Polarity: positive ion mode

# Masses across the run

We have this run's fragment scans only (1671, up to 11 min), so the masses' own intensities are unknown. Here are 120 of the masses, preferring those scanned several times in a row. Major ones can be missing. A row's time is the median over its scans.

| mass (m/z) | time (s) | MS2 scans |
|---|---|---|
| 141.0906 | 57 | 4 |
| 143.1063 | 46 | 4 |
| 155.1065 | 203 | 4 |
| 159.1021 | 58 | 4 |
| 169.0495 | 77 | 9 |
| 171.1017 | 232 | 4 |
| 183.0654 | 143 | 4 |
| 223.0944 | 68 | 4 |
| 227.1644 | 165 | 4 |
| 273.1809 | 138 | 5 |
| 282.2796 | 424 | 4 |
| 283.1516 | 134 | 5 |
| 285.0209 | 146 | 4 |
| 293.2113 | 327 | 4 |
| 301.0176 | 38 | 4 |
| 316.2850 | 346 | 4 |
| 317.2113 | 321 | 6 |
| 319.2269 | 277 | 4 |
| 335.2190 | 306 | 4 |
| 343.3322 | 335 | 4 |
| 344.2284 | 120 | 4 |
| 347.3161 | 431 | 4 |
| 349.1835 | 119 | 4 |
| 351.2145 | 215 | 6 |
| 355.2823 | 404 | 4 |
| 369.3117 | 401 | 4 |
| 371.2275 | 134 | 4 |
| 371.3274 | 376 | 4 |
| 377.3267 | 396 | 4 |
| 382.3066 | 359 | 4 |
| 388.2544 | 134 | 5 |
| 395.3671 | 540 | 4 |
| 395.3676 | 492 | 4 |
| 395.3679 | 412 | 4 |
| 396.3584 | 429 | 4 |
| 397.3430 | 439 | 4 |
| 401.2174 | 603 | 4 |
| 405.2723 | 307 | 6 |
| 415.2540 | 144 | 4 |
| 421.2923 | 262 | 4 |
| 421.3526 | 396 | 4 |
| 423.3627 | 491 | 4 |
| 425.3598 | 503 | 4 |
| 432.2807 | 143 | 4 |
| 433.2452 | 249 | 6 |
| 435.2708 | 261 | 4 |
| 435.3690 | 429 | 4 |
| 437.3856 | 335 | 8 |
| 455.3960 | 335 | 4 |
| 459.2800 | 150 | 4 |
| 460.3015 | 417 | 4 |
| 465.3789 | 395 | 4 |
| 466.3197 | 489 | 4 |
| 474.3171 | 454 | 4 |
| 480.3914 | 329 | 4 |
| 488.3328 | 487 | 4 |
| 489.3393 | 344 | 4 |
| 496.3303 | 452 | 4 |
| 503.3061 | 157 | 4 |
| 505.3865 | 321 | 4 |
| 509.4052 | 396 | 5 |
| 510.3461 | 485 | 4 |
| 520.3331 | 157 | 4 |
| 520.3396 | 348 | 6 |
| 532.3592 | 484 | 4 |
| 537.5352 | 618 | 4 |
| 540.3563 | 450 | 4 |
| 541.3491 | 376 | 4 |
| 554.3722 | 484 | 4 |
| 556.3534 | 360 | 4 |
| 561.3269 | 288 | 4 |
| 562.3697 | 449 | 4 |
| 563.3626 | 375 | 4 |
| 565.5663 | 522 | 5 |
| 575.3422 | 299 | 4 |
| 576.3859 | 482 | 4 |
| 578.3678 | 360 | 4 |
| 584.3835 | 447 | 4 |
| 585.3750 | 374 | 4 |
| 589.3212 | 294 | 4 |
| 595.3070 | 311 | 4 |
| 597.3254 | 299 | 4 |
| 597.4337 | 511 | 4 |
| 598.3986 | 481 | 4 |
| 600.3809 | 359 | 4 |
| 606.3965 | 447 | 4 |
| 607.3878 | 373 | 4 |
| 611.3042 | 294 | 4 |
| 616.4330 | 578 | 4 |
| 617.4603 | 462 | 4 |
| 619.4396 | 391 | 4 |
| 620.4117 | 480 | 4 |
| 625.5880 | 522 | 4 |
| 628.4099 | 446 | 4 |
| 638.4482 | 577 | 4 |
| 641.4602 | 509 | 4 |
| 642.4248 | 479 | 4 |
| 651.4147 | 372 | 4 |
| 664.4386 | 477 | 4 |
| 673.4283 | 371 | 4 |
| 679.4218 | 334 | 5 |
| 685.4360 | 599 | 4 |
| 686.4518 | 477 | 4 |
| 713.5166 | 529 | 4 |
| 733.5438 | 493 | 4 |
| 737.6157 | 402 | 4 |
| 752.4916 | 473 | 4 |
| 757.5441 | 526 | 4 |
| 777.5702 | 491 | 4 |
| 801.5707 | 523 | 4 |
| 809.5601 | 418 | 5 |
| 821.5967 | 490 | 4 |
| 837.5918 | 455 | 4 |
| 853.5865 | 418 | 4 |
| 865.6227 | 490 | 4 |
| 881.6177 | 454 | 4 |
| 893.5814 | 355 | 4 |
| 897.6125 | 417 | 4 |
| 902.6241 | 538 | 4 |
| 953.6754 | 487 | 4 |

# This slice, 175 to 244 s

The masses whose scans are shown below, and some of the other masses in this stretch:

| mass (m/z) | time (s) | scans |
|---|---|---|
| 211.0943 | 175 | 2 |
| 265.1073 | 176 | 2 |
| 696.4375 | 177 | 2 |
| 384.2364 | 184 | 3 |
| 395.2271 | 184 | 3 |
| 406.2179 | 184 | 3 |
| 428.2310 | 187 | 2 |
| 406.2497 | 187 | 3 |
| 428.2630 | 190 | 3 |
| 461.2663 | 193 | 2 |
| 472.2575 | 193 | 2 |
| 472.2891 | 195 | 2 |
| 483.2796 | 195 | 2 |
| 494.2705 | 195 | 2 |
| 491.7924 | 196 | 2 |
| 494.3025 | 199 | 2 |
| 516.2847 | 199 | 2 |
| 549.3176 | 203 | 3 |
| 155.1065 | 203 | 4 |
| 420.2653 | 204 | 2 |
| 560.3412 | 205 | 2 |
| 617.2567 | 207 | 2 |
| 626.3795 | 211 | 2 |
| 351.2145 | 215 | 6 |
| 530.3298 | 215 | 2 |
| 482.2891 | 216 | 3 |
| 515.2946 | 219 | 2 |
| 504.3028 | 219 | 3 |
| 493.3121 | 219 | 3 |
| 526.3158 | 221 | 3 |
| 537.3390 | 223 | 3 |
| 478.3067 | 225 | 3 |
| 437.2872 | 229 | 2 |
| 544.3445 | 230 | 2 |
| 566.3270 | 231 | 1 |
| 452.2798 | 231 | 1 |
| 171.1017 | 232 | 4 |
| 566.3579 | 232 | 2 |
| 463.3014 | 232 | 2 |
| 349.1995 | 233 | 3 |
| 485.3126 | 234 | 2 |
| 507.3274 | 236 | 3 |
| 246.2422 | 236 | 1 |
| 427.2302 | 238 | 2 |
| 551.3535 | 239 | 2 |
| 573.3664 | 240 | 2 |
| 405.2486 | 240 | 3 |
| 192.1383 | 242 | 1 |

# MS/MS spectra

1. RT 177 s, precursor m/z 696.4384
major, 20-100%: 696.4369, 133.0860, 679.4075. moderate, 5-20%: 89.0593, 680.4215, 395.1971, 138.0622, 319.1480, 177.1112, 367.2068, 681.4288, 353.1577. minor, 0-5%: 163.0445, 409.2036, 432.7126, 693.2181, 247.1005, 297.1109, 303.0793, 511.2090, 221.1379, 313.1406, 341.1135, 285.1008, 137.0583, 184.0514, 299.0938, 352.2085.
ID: [M+NH4]+ of C30H62O16: HO-PEG15-OH, OCCOCCOCCOCCOCCOCCOCCOCCOCCOCCOCCOCCOCCOCCOCCO.
Peaks: 696.4369 C30H66NO16+ (precursor); 679.4075 C30H63O16+ (NH3 lost); 353.1577 C18H25O7+; 319.1480 C25H19+; 297.1109 C18H17O4+; 221.1379 C10H21O5+ (*CCOCCOCCOCCOCCO); 133.0860 C6H13O3+ (*CCOCCOCCO); 89.0593 C4H9O2+ (*CCOCCO)
Candidates for C30H62O16 [M+NH4]+, with the chance of each: HO-PEG15-OH, OCCOCCOCCOCCOCCOCCOCCOCCOCCOCCOCCOCCOCCOCCOCCO 100%; not listed 0%

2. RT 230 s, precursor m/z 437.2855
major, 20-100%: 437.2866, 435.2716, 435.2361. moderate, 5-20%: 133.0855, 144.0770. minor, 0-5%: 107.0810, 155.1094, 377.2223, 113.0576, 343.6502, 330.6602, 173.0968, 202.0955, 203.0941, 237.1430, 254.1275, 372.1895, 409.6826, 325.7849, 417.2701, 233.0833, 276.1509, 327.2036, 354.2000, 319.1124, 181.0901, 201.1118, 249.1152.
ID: By mass alone: 133.0855 C6H13O3+, 107.0810 C3H11N2O2+. Often a marker: 133.0855 (polyethylene glycol unit); isomers are possible. No formula scored well. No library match.

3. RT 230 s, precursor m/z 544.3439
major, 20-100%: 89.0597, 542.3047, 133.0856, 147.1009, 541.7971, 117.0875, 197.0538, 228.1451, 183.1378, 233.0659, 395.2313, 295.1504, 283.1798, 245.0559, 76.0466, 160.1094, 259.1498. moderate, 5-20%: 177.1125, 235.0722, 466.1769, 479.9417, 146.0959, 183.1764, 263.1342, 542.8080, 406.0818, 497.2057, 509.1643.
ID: By mass alone: 146.0959 C10H12N+, 133.0856 C6H13O3+, 89.0597 C4H9O2+. Often a marker: 133.0856 (polyethylene glycol unit), 89.0597 (polyethylene glycol unit); isomers are possible. No formula scored well. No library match.

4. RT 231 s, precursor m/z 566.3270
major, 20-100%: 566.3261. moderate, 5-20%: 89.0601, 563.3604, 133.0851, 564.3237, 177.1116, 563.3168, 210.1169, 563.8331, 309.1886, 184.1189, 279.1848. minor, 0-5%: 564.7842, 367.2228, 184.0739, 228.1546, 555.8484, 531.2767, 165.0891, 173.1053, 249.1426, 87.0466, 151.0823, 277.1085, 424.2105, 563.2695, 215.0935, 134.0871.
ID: Best ion formula, uncertain: C28H49NNaO9+. Another ion of the same compound would help confirm this.

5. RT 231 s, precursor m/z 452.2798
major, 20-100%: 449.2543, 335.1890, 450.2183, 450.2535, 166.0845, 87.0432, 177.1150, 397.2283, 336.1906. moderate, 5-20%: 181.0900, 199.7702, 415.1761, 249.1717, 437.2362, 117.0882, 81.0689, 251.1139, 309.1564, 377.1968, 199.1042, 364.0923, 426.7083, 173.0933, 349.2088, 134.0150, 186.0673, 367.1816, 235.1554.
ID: Best ion formula, uncertain: C28H38NO4+.

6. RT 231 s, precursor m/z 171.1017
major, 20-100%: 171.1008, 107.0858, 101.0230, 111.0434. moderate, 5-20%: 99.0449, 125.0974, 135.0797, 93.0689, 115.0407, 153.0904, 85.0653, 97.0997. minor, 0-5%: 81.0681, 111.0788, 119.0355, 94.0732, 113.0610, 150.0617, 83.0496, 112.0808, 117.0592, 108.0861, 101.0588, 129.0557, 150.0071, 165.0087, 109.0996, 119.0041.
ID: C9H15O3+; most likely C9H14O3 as [M+H]+. No structure assigned.
Peaks: 171.1008 C9H15O3+ (precursor); 153.0904 C9H13O2+ (H2O lost); 135.0797 C9H11O+ (2 H2O lost); 111.0434 C6H7O2+ (C3H8O lost); 107.0858 C8H11+ (CH2O2 + H2O lost); 101.0588 C5H9O2+ (C4H6O lost); 101.0230 C4H5O3+ (C5H10 lost); 93.0689 C7H9+ (C2H6O3 lost); 85.0653 C5H9O+ (C4H6O2 lost); 83.0496 C5H7O+ (C4H8O2 lost)

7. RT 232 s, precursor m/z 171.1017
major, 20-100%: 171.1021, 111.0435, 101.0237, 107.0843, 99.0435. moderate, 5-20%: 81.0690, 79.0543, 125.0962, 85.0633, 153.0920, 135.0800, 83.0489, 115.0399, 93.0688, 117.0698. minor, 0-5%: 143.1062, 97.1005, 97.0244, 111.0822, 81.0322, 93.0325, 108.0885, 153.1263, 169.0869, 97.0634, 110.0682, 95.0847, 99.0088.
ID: C9H15O3+; most likely C9H14O3 as [M+H]+. No structure assigned.
Peaks: 171.1021 C9H15O3+ (precursor); 143.1062 C8H15O2+ (CO lost); 135.0800 C9H11O+ (2 H2O lost); 125.0962 C8H13O+ (CH2O2 lost); 117.0698 C9H9+ (3 H2O lost); 111.0435 C6H7O2+ (C3H8O lost); 101.0237 C4H5O3+ (C5H10 lost); 99.0435 C5H7O2+ (C4H8O lost); 97.1005 C7H13+ (C2H2O3 lost); 95.0847 C7H11+ (C2H4O3 lost); 93.0688 C7H9+ (C2H6O3 lost); 93.0325 C6H5O+; 83.0489 C5H7O+ (C4H8O2 lost); 81.0690 C6H9+ (C3H6O3 lost); 79.0543 C6H7+ (C3H8O3 lost)

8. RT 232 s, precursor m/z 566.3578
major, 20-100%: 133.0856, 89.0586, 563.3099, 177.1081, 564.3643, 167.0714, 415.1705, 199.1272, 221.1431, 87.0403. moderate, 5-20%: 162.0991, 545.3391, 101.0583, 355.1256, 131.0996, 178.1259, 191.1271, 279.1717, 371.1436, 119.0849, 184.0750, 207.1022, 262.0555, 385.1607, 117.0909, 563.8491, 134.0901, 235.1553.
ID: By mass alone: 133.0856 C6H13O3+, 119.0849 C9H11+, 117.0909 C6H13O2+. Often a marker: 133.0856 (polyethylene glycol unit); isomers are possible. No formula scored well. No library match.

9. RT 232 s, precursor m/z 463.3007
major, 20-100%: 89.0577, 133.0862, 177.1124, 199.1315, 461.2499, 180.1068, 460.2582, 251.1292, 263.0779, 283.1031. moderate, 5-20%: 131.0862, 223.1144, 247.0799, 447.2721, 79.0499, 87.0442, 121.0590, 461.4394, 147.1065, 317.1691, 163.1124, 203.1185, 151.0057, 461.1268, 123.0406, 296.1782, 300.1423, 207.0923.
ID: By mass alone: 133.0862 C6H13O3+, 87.0442 C4H7O2+. Often a marker: 133.0862 (polyethylene glycol unit); isomers are possible. No formula scored well. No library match.

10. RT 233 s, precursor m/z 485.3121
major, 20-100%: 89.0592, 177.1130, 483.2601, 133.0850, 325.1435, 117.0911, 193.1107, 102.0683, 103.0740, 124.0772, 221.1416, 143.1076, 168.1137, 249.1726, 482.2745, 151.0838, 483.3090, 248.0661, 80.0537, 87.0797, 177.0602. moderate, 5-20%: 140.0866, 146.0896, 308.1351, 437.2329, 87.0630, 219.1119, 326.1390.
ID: By mass alone: 117.0911 C6H13O2+, 89.0592 C4H9O2+. Often a marker: 89.0592 (polyethylene glycol unit); isomers are possible. No formula scored well. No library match.

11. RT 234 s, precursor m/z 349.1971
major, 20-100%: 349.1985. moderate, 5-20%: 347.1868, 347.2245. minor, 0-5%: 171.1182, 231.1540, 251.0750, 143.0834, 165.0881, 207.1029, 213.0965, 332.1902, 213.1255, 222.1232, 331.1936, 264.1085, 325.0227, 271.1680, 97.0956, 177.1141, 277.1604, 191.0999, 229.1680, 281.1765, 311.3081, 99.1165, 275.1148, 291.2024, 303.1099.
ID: Best ion formula, uncertain: C18H30NaO5+. This scan alone may not settle the call.

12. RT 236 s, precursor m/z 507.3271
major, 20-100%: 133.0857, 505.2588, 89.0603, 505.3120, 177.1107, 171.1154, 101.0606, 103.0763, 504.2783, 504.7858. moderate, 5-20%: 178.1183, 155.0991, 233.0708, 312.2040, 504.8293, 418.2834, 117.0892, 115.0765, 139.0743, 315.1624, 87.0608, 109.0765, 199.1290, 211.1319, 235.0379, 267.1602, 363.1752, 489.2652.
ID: By mass alone: 133.0857 C6H13O3+, 109.0765 C6H9N2+. Often a marker: 133.0857 (polyethylene glycol unit); isomers are possible. No formula scored well. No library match.

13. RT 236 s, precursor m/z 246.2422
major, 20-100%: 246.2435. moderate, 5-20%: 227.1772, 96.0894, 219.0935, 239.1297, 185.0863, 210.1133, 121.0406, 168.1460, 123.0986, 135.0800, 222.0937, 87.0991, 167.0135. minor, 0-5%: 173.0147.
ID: Best ion formula, uncertain: C14H32NO2+. This scan alone may not settle the call.

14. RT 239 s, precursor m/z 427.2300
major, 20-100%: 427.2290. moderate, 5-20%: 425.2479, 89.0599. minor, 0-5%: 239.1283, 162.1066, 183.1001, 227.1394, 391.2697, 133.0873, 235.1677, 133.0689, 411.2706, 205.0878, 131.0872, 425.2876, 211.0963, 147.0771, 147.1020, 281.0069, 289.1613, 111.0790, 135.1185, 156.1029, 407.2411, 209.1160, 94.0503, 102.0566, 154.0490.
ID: Best ion formula, uncertain: C20H36NaO8+.

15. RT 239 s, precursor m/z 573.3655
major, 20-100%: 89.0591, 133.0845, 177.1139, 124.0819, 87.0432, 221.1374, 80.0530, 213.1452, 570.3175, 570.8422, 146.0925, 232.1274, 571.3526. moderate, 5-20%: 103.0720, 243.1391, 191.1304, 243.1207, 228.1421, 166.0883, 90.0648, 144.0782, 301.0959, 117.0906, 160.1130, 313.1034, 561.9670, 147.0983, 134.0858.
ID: Best ion formula, uncertain: C30H53O10+. This scan alone may not settle the call.

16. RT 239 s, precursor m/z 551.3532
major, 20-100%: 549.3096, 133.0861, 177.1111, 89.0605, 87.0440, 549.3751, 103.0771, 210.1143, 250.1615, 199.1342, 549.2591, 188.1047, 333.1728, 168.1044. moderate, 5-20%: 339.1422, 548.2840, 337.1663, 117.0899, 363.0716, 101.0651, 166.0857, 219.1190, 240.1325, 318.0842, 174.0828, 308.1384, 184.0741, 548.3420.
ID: By mass alone: 133.0861 C6H13O3+, 87.0440 C4H7O2+. Often a marker: 133.0861 (polyethylene glycol unit); isomers are possible. No formula scored well. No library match.

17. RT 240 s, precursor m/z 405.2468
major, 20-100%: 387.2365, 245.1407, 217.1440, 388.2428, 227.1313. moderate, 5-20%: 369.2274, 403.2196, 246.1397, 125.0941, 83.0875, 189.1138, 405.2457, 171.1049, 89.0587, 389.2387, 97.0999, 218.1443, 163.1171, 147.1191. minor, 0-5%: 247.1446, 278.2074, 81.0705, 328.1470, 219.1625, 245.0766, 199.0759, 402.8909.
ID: Best ion formula, uncertain: C20H37O8+. This scan alone may not settle the call.
Peaks: 405.2457 C20H37O8+ (precursor); 387.2365 C20H35O7+ (H2O lost); 369.2274 C20H33O6+ (2 H2O lost); 217.1440 C11H21O4+; 199.0759 C13H11O2+; 89.0587 C4H9O2+; 81.0705 C6H9+

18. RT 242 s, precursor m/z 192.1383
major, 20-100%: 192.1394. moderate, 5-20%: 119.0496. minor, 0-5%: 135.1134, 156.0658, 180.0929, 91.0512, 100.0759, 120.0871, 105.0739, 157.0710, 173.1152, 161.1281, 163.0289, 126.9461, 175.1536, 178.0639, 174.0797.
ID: By mass alone: 100.0759 C5H10NO+. Formula candidates: C12H18NO+ 0.08. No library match.

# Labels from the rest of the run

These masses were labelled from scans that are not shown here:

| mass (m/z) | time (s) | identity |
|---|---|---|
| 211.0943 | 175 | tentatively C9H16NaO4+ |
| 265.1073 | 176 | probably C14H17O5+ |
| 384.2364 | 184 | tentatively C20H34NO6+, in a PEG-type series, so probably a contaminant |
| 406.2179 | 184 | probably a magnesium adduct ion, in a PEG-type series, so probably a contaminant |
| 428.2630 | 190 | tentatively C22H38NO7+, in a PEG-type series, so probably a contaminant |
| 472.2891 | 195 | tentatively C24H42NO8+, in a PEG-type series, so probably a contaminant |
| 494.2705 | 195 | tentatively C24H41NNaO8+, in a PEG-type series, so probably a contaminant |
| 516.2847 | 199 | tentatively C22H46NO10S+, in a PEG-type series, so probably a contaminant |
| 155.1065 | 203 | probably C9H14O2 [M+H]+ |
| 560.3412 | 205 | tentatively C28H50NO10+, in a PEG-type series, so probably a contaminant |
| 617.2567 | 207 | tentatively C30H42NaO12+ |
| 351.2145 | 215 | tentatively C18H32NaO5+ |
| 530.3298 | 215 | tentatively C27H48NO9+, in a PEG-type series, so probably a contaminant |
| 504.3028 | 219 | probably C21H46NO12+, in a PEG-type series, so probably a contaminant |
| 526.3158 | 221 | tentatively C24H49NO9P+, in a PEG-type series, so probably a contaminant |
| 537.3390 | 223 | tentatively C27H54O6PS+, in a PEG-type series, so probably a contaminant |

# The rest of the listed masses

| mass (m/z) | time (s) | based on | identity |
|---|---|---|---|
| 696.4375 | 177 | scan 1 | HO-PEG15-OH, C30H62O16 [M+NH4]+, usually a lab contaminant |
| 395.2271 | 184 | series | likely an ethoxylated polymer, one of a series 44.026 Da apart in neutral mass |
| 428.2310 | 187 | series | likely an ethoxylated polymer, one of a series 44.026 Da apart in neutral mass |
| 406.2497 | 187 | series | likely an ethoxylated polymer, one of a series 44.026 Da apart in neutral mass |
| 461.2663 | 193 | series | likely an ethoxylated polymer, one of a series 44.026 Da apart in neutral mass |
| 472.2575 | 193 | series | likely an ethoxylated polymer, one of a series 44.026 Da apart in neutral mass |
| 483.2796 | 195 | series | likely an ethoxylated polymer, one of a series 44.026 Da apart in neutral mass |
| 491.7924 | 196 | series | likely an ethoxylated polymer, one of a series 44.026 Da apart in neutral mass |
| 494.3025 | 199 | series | likely an ethoxylated polymer, one of a series 44.026 Da apart in neutral mass |
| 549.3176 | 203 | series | likely an ethoxylated polymer, one of a series 44.026 Da apart in neutral mass |
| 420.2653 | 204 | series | likely an ethoxylated polymer, one of a series 44.026 Da apart in neutral mass |
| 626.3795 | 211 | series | likely an ethoxylated polymer, one of a series 44.026 Da apart in neutral mass |
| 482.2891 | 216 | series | likely an ethoxylated polymer, one of a series 44.026 Da apart in neutral mass |
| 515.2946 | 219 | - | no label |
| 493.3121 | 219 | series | likely an ethoxylated polymer, one of a series 44.026 Da apart in neutral mass |
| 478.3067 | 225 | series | likely an ethoxylated polymer, one of a series 44.026 Da apart in neutral mass |
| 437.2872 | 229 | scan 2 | no label |
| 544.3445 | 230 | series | likely an ethoxylated polymer, one of a series 44.026 Da apart in neutral mass |
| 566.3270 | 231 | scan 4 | tentatively C28H49NNaO9+ |
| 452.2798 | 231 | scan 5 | tentatively C28H38NO4+ |
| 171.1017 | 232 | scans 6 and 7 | probably C9H14O3 [M+H]+ |
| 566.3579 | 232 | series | likely an ethoxylated polymer, one of a series 44.026 Da apart in neutral mass |
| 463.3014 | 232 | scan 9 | no label |
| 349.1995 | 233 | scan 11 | tentatively C18H30NaO5+ |
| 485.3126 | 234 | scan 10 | no label |
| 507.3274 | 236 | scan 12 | no label |
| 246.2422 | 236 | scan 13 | tentatively C14H32NO2+ |
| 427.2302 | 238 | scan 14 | tentatively C20H36NaO8+ |
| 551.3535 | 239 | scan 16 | no label |
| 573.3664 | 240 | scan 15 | tentatively C30H53O10+ |
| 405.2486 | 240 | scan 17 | tentatively C20H37O8+ |
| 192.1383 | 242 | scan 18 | no label |